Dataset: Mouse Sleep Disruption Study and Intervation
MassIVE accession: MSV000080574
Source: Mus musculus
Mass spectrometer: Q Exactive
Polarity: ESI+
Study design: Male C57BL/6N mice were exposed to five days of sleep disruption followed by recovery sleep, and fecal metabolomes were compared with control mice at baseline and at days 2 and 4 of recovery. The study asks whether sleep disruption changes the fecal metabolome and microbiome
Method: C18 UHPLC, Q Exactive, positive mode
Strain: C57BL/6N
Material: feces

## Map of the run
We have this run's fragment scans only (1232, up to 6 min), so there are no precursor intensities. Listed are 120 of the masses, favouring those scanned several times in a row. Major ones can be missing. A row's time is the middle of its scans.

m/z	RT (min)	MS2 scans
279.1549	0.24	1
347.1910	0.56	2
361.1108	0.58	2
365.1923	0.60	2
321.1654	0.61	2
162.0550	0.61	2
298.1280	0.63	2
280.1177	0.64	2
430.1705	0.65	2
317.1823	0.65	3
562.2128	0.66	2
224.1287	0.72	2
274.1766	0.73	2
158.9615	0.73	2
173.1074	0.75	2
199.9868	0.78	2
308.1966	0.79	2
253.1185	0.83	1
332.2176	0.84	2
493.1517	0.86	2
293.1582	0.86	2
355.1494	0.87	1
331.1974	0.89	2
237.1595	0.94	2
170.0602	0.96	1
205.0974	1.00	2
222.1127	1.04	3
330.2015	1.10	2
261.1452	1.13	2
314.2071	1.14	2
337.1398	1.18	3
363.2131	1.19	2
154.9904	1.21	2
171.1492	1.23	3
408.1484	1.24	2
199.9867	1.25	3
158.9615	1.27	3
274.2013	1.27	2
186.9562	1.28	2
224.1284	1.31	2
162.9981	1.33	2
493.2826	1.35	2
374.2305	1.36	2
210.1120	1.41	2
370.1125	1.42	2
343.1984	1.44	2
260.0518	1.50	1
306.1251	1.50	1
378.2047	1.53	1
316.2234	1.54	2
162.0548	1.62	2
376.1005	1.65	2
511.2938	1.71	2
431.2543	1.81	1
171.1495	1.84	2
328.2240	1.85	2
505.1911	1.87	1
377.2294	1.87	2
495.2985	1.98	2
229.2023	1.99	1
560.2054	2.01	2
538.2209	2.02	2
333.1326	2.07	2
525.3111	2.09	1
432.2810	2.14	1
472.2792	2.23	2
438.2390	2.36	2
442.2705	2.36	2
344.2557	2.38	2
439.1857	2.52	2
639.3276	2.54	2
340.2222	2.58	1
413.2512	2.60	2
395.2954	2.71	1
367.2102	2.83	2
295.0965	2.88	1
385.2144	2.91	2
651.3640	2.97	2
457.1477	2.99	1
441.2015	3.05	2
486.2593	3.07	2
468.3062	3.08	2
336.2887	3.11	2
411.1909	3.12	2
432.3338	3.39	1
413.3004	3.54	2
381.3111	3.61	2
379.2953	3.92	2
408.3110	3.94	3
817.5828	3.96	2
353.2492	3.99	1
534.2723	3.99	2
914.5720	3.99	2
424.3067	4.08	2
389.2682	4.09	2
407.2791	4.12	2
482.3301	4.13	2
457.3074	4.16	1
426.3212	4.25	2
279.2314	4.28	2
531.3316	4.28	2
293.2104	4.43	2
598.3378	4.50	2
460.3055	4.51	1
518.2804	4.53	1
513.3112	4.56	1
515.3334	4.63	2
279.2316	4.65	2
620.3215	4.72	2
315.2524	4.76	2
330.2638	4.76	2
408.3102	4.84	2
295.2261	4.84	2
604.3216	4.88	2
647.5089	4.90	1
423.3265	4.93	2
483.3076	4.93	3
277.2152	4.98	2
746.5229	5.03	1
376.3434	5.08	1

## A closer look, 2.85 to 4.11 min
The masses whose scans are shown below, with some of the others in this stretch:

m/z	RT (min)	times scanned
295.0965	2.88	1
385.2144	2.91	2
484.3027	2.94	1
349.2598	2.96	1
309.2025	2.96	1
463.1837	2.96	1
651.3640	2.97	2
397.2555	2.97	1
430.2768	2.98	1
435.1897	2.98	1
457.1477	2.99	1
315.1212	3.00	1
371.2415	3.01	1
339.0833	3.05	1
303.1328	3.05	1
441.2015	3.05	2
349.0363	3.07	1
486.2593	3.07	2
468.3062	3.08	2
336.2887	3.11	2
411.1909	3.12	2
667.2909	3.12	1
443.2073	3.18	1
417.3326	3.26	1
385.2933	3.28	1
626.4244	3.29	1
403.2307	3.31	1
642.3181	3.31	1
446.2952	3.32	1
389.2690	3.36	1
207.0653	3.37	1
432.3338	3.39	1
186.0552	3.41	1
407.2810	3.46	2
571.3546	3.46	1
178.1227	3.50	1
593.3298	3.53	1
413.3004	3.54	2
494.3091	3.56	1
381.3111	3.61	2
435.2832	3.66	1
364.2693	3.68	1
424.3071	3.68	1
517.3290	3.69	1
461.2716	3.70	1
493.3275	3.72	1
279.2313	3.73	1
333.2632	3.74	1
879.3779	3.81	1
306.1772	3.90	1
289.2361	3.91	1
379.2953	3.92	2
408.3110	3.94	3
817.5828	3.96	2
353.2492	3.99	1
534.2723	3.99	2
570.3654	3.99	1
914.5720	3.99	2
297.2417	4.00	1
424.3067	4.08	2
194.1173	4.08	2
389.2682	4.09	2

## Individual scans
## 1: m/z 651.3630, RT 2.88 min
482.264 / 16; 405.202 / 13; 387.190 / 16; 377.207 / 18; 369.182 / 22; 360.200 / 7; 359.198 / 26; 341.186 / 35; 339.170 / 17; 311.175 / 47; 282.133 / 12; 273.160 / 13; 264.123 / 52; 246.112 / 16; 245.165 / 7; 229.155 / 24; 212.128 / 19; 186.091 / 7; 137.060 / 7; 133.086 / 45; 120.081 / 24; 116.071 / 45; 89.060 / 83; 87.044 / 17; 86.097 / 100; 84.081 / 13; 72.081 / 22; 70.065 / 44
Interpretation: Fragment formulas: 311.175 C19H23N2O2+, 264.123 C14H18NO4+, 133.086 C6H13O3+, 116.071 C5H10NO2+, 89.060 C4H9O2+, 86.097 C5H12N+. Tentative composition C32H51N4O10+.

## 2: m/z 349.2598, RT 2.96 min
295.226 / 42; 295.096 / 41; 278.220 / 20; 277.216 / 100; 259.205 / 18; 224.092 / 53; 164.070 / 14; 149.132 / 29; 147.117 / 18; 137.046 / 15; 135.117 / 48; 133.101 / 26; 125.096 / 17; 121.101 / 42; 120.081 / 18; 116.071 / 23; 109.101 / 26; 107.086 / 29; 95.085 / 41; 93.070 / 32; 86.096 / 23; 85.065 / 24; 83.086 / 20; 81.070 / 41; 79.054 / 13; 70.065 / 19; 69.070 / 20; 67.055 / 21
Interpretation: Low-mass fragments fit 135.117 C10H15+, 121.101 C9H13+, 95.085 C7H11+, 93.070 C7H9+, 81.070 C6H9+. Formula: undetermined. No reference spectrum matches.

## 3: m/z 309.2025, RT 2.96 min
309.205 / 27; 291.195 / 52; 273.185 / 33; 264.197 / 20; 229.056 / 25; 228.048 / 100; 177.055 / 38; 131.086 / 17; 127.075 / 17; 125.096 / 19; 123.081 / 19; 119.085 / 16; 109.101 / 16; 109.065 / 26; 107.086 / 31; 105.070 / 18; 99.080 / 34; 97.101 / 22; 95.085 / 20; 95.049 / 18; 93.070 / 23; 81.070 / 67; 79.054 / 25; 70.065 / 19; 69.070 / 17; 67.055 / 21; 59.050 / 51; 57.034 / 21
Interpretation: Low-mass fragments fit 107.086 C8H11+, 93.070 C7H9+, 81.070 C6H9+, 79.054 C6H7+, 59.050 C3H7O+. Formula: undetermined. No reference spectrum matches.

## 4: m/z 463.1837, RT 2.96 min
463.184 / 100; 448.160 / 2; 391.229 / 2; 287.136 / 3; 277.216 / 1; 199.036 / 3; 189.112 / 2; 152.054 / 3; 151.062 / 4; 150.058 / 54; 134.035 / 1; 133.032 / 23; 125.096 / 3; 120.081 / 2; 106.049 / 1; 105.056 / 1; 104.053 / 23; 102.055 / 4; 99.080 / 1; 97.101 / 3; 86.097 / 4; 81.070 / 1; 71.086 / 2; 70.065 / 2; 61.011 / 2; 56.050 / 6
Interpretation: Fragments: 287.136 C14H20N2NaO3+, 199.036 C10H8NaO3+, 125.096 C8H13O+, 102.055 C4H8NO2+, 86.097 C5H12N+, 56.050 C3H6N+. Tentative composition C24H28N2NaO6+. Some main peaks are unassigned, so the spectrum may be mixed.

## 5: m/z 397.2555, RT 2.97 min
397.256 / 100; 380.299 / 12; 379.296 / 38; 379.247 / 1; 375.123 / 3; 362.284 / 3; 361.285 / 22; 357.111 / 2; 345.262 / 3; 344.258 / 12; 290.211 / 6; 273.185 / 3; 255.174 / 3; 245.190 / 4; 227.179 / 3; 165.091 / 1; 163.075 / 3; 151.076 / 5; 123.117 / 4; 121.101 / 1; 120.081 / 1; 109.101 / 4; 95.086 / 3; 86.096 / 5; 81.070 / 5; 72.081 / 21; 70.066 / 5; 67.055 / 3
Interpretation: Low-mass fragments fit 109.101 C8H13+, 86.096 C5H12N+, 81.070 C6H9+, 72.081 C4H10N+, 70.066 C4H8N+. Formula: undetermined. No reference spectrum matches.

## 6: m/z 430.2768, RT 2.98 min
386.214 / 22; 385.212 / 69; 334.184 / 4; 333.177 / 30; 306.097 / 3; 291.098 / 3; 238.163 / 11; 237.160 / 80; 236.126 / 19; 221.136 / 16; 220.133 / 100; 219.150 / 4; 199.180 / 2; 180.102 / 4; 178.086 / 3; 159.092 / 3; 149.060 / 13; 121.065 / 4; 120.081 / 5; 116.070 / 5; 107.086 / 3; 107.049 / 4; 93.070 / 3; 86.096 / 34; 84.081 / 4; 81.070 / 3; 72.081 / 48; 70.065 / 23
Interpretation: Low-mass fragments fit 86.096 C5H12N+, 72.081 C4H10N+, 70.065 C4H8N+. Often a marker: 86.096 (leucine or isoleucine immonium), 70.065 (proline immonium); isomers are possible. Formula: undetermined. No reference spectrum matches.

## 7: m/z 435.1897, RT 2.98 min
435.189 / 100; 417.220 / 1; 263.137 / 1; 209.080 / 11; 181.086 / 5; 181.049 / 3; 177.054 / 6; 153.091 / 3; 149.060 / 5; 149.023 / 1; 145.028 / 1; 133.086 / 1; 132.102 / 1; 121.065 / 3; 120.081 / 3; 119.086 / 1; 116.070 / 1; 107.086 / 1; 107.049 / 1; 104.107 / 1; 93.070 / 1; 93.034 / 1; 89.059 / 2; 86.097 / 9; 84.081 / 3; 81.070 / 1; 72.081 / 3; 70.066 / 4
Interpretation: Ion C23H28N2NaO5+, likely [M+Na]+ of C23H28N2O5; structure open. Class: Cinnamic acids and derivatives. This ion alone may not settle the call.

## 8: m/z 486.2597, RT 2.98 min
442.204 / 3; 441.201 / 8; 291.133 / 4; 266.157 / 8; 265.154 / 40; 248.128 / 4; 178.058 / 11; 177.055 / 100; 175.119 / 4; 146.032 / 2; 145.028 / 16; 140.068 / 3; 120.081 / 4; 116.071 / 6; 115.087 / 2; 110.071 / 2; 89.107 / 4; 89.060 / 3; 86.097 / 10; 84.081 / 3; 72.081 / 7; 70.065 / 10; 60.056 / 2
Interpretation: Low-mass fragments fit 116.071 C5H10NO2+, 86.097 C5H12N+, 72.081 C4H10N+, 70.065 C4H8N+. Formula candidates: C26H36N3O6+, score 0.18. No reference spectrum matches.

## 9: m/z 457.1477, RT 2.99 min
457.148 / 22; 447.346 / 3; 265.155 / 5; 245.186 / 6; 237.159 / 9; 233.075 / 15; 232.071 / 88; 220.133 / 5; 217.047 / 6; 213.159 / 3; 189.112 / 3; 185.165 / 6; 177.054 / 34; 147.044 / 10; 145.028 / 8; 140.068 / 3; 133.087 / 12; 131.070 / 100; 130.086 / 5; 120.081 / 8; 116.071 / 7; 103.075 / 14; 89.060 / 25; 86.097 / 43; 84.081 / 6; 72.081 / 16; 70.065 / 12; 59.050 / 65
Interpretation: Low-mass fragments fit 89.060 C4H9O2+, 86.097 C5H12N+, 72.081 C4H10N+, 70.065 C4H8N+, 59.050 C3H7O+. Often a marker: 89.060 (polyethylene glycol unit), 86.097 (leucine or isoleucine immonium); isomers are possible. Formula: undetermined. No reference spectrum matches.

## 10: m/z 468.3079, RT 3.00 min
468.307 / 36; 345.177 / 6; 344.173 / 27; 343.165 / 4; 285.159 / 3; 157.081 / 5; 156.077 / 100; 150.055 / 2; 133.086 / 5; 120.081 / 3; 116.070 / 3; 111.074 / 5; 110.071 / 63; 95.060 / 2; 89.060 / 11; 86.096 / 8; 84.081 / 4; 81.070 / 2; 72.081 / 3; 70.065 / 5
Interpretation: Ion C24H42N3O6+, likely [M+H]+ of C24H41N3O6; structure open. This scan alone may not settle the call.

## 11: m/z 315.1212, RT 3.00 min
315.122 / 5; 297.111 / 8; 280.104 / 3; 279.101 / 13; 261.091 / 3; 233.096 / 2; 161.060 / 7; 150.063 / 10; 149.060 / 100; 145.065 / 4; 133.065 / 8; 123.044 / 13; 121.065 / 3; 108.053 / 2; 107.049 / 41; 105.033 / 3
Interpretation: Precursor loses 2 H2O to 279.101. Fragment formulas: 149.060 C9H9O2+, 107.049 C7H7O+. Ion C18H19O5+, likely [M+H]+ of C18H18O5; structure open.
Ranked candidates for C18H18O5 [M+H]+: 4-Hydroxyenterolactone, O=C1OCC(Cc2cccc(O)c2)C1Cc1ccc(O)c(O)c1 0.23 | 4'-Hydroxyenterolactone, O=C1OCC(Cc2ccc(O)c(O)c2)C1Cc1cccc(O)c1 0.20 | 5-Hydroxyenterolactone, O=C1OCC(Cc2cccc(O)c2)C1Cc1cc(O)cc(O)c1 0.06 | 2'-Hydroxyenterolactone, O=C1OCC(Cc2cccc(O)c2O)C1Cc1cccc(O)c1 0.05 | not listed 0.46

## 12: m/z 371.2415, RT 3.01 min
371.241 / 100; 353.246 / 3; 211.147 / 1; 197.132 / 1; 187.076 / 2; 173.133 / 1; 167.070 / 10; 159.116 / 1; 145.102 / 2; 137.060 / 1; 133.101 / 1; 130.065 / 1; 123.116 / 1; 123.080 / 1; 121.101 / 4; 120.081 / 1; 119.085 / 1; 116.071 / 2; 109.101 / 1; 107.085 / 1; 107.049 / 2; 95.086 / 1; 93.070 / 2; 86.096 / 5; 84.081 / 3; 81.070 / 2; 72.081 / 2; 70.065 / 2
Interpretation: Low-mass fragments fit 145.102 C11H13+, 121.101 C9H13+, 86.096 C5H12N+, 84.081 C5H10N+, 81.070 C6H9+. Often a marker: 86.096 (leucine or isoleucine immonium), 84.081 (lysine or pipecolate immonium); isomers are possible. Formula: undetermined. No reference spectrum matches.

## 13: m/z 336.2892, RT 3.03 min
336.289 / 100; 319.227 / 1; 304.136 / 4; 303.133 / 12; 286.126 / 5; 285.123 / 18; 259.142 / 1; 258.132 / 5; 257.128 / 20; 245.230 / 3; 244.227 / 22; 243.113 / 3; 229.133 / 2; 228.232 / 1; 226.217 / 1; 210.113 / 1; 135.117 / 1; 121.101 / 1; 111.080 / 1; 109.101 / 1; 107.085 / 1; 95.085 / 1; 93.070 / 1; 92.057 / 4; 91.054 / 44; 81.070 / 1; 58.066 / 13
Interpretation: Ion C21H38NO2+, likely [M]+ of C21H38NO2; structure open.
Ranked candidates for C21H38NO2 [M]+: C[N+](C)(CCCCCCCCCCC(O)CO)Cc1ccccc1 (in silico) 0.17 | not listed 0.83

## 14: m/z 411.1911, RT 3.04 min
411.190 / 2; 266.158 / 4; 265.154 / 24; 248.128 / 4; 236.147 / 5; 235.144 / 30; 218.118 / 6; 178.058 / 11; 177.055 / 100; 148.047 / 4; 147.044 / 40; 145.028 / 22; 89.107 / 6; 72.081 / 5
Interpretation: Assigned product ions: 265.154 C14H21N2O3+, 235.144 C13H19N2O2+, 177.055 C10H9O3+, 147.044 C9H7O2+. Likely COc1cc(C=CC(=O)NCCCCNC(=O)C=Cc2ccc(O)cc2)ccc1O (C23H26N2O5, [M+H]+). Class: Cinnamic acids and derivatives.
Ranked candidates for C23H26N2O5 [M+H]+: COc1cc(C=CC(=O)NCCCCNC(=O)C=Cc2ccc(O)cc2)ccc1O 0.72 | Coumaroyl feruloylputrescine, COc1cc(C=CC(=O)N(CCCCN)C(=O)C=Cc2ccc(O)cc2)ccc1O 0.04 | not listed 0.24

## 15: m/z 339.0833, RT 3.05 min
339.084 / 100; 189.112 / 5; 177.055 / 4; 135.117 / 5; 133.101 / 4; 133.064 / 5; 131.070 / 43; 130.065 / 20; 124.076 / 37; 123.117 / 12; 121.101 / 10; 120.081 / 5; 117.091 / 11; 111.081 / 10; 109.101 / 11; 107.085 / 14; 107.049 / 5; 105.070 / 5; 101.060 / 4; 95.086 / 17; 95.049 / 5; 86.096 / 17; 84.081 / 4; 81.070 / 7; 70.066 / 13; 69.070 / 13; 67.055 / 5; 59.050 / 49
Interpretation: Formula candidates: C15H19N2O3S2+, score 0.54; C14H15N2O8+, score 0.10. Top candidate: [M+H]+ of C15H18N2O3S2. If C15H19N2O3S2+: fragment formulas: 131.070 C6H11O3+, 59.050 C3H7O+. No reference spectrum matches.

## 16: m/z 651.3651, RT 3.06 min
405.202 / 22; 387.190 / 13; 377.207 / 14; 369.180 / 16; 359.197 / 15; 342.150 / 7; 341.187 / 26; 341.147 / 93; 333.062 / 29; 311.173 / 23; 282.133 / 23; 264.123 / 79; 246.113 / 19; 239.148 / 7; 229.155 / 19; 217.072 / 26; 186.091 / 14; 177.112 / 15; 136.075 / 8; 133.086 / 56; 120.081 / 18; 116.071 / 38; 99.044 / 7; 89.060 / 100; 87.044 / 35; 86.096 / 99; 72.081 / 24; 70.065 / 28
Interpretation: Tentative composition C29H52N6NaO9+. This ion alone may not settle the call.

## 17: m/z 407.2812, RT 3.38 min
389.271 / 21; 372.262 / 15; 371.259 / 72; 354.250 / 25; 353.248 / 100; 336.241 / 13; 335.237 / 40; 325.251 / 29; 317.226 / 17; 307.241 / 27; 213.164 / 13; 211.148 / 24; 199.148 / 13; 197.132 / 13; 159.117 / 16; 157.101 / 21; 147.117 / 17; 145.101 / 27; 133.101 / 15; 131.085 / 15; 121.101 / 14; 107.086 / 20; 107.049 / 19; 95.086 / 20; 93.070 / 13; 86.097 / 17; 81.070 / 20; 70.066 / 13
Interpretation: Precursor loses H2O to 389.271, 2 H2O to 371.259. Low-mass fragments fit 157.101 C12H13+, 145.101 C11H13+, 107.086 C8H11+, 95.086 C7H11+, 81.070 C6H9+. Formula candidates: C23H40N2O2P+, score 0.09. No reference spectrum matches.

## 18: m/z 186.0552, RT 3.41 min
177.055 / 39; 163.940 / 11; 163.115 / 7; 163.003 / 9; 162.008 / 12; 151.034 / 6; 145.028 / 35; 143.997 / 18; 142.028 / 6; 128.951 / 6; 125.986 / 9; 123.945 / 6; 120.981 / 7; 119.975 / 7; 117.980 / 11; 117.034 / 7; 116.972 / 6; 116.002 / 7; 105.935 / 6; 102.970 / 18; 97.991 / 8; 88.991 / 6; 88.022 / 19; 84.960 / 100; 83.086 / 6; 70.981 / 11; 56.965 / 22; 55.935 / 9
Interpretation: Reads as calcium adduct ion (CaC5H12N3O2+).

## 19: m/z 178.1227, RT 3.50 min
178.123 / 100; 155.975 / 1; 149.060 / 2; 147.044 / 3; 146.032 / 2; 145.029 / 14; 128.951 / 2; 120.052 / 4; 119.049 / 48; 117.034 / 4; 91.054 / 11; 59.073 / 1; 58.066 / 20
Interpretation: Precursor loses C3H9N to 119.049. Ion formula C11H16NO+; adduct and structure open. This scan alone may not settle the call.
Ranked candidates for C11H16NO [M]+: (2-formylphenyl)methyl-trimethylazanium, C[N+](C)(C)Cc1ccccc1C=O 0.28 | trimethyl(phenacyl)azanium, C[N+](C)(C)CC(=O)c1ccccc1 0.16 | (3-formylphenyl)methyl-trimethylazanium, C[N+](C)(C)Cc1cccc(C=O)c1 0.10 | not listed 0.46

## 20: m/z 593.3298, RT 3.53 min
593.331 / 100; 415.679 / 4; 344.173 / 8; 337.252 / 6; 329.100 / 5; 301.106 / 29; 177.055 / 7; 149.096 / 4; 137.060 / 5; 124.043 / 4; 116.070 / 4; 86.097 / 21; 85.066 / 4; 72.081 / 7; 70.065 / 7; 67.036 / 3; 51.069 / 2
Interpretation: Tentative composition C33H45N4O6+. This scan alone may not settle the call.
Ranked candidates for C33H44N4O6 [M+H]+: CCC1=C(C)C(Cc2[nH]c(C=C3N=C(CC4NC(=O)C(C)C4CC)C(C)=C3CCC(=O)O)c(CCC(=O)O)c2C)NC1=O (in silico) 0.10 | not listed 0.90

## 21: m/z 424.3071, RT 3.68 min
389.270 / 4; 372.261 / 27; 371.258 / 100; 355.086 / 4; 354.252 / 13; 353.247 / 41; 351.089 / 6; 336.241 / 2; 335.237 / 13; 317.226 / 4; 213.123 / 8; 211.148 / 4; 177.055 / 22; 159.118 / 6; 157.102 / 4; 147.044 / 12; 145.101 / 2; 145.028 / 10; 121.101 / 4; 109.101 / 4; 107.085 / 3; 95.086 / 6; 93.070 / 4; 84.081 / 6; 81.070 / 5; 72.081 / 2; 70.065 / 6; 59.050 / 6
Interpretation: Ion C24H42NO5+, likely [M+NH4]+ of C24H38O5; structure open. This scan alone may not settle the call.
Ranked candidates for C24H38O5 [M+NH4]+: 7-Ketodeoxycholic acid, CC(CCC(=O)O)C1CCC2C3C(=O)CC4CC(O)CCC4(C)C3CC(O)C12C 0.13 | CC(CCC(=O)O)C1CCC2C3C(O)CC4CC(O)CCC4(C)C3C(=O)CC12C 0.03 | CC(CCC(=O)O)C1CCC2C3C(O)C(=O)C4CC(O)CCC4(C)C3CCC12C 0.03 | not listed 0.81

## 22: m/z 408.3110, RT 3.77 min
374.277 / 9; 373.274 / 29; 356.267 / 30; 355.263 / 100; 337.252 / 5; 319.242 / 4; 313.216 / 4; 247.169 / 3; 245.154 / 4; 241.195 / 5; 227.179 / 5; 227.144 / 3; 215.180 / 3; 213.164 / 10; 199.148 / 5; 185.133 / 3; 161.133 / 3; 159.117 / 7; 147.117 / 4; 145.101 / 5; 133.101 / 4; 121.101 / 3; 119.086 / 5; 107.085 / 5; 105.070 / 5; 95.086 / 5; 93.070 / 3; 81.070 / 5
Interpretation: Precursor loses H2O + NH3 to 373.274. Assigned ions: 373.274 C24H37O3+, 355.263 C24H35O2+. Tentatively 7alpha-hydroxy-3-oxo-5beta-cholan-24-oate, CC(CCC(=O)O)C1CCC2C3C(O)CC4CC(=O)CCC4(C)C3CCC12C or a related isomer (C24H38O4, [M+NH4]+).

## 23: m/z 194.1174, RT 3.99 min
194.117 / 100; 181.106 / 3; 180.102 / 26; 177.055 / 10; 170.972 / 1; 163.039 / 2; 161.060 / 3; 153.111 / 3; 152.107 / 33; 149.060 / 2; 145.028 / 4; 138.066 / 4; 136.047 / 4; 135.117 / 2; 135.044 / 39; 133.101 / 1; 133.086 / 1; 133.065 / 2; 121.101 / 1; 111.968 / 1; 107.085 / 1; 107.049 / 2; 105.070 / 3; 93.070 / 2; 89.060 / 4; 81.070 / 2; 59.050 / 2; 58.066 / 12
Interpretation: Precursor loses C2H2O to 152.107, C3H9N to 135.044. Fragments: 152.107 C9H14NO+, 135.044 C8H7O2+. Tentative composition C11H16NO2+.

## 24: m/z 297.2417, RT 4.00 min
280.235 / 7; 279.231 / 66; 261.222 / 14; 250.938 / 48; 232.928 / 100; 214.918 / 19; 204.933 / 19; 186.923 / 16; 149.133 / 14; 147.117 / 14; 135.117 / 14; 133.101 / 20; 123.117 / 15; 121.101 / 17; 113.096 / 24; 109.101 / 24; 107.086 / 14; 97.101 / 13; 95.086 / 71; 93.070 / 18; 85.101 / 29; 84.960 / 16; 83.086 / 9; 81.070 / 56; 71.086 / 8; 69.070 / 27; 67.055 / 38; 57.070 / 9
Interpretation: Precursor loses H2O to 279.231. Fragment formulas: 279.231 C18H31O2+, 95.086 C7H11+, 85.101 C6H13+, 81.070 C6H9+, 69.070 C5H9+, 67.055 C5H7+. Ion formula C18H33O3+; adduct and structure open.

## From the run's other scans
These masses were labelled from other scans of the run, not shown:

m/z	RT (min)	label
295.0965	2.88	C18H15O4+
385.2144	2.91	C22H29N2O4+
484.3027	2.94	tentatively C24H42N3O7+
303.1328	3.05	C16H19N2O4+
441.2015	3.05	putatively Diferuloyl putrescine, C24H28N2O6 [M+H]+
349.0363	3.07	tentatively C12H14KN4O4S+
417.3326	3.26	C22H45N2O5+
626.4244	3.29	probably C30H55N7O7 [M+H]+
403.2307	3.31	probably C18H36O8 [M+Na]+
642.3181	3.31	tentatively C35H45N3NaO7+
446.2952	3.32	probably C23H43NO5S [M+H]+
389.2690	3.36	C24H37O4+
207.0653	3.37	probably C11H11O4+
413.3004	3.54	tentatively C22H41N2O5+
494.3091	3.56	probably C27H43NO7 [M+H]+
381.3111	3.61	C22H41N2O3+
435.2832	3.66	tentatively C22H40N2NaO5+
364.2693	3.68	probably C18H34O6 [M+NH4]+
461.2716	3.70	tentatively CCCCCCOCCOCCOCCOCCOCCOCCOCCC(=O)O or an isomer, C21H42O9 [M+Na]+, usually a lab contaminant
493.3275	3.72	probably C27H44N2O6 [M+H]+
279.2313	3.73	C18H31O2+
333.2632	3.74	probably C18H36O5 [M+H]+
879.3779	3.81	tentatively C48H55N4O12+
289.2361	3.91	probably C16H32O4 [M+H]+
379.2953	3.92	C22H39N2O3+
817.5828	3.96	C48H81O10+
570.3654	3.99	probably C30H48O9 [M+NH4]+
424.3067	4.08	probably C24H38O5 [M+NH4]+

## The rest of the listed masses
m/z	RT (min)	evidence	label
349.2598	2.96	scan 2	not assigned
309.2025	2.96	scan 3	not assigned
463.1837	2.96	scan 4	tentatively C24H28N2NaO6+ (the spectrum may be mixed)
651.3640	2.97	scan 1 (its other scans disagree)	tentatively C32H51N4O10+
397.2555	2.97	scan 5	not assigned
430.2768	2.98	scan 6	not assigned
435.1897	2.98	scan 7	probably C23H28N2O5 [M+Na]+
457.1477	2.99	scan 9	not assigned
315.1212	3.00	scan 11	probably C18H18O5 [M+H]+
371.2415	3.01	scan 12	not assigned
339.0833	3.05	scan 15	not assigned
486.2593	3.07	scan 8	not assigned
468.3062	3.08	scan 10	probably C24H41N3O6 [M+H]+
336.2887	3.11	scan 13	probably C21H38NO2 [M]+
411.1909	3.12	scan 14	likely COc1cc(C=CC(=O)NCCCCNC(=O)C=Cc2ccc(O)cc2)ccc1O, C23H26N2O5 [M+H]+
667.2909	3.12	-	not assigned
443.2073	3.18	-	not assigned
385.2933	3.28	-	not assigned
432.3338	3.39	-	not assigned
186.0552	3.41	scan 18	probably a calcium adduct ion
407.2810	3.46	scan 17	not assigned
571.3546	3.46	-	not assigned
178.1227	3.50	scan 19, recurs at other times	probably C11H16NO+ (perhaps background, or a peak's tail)
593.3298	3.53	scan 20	tentatively C33H45N4O6+
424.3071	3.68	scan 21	probably C24H38O5 [M+NH4]+
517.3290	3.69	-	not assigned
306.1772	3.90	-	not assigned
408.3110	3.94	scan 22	tentatively 7alpha-hydroxy-3-oxo-5beta-cholan-24-oate or an isomer, C24H38O4 [M+NH4]+
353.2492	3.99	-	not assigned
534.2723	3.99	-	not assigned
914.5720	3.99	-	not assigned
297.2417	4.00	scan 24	C18H33O3+
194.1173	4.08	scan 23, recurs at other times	tentatively C11H16NO2+ (perhaps background, or a peak's tail)
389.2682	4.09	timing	probably [M+H-H2O]+ of the molecule that gives 424.3067 (C24H38O5)

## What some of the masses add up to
- At 4.08 min, 2 masses probably come from one molecule, C24H38O5: 424.3067 [M+NH4]+ and 389.2682 [M+H-H2O]+.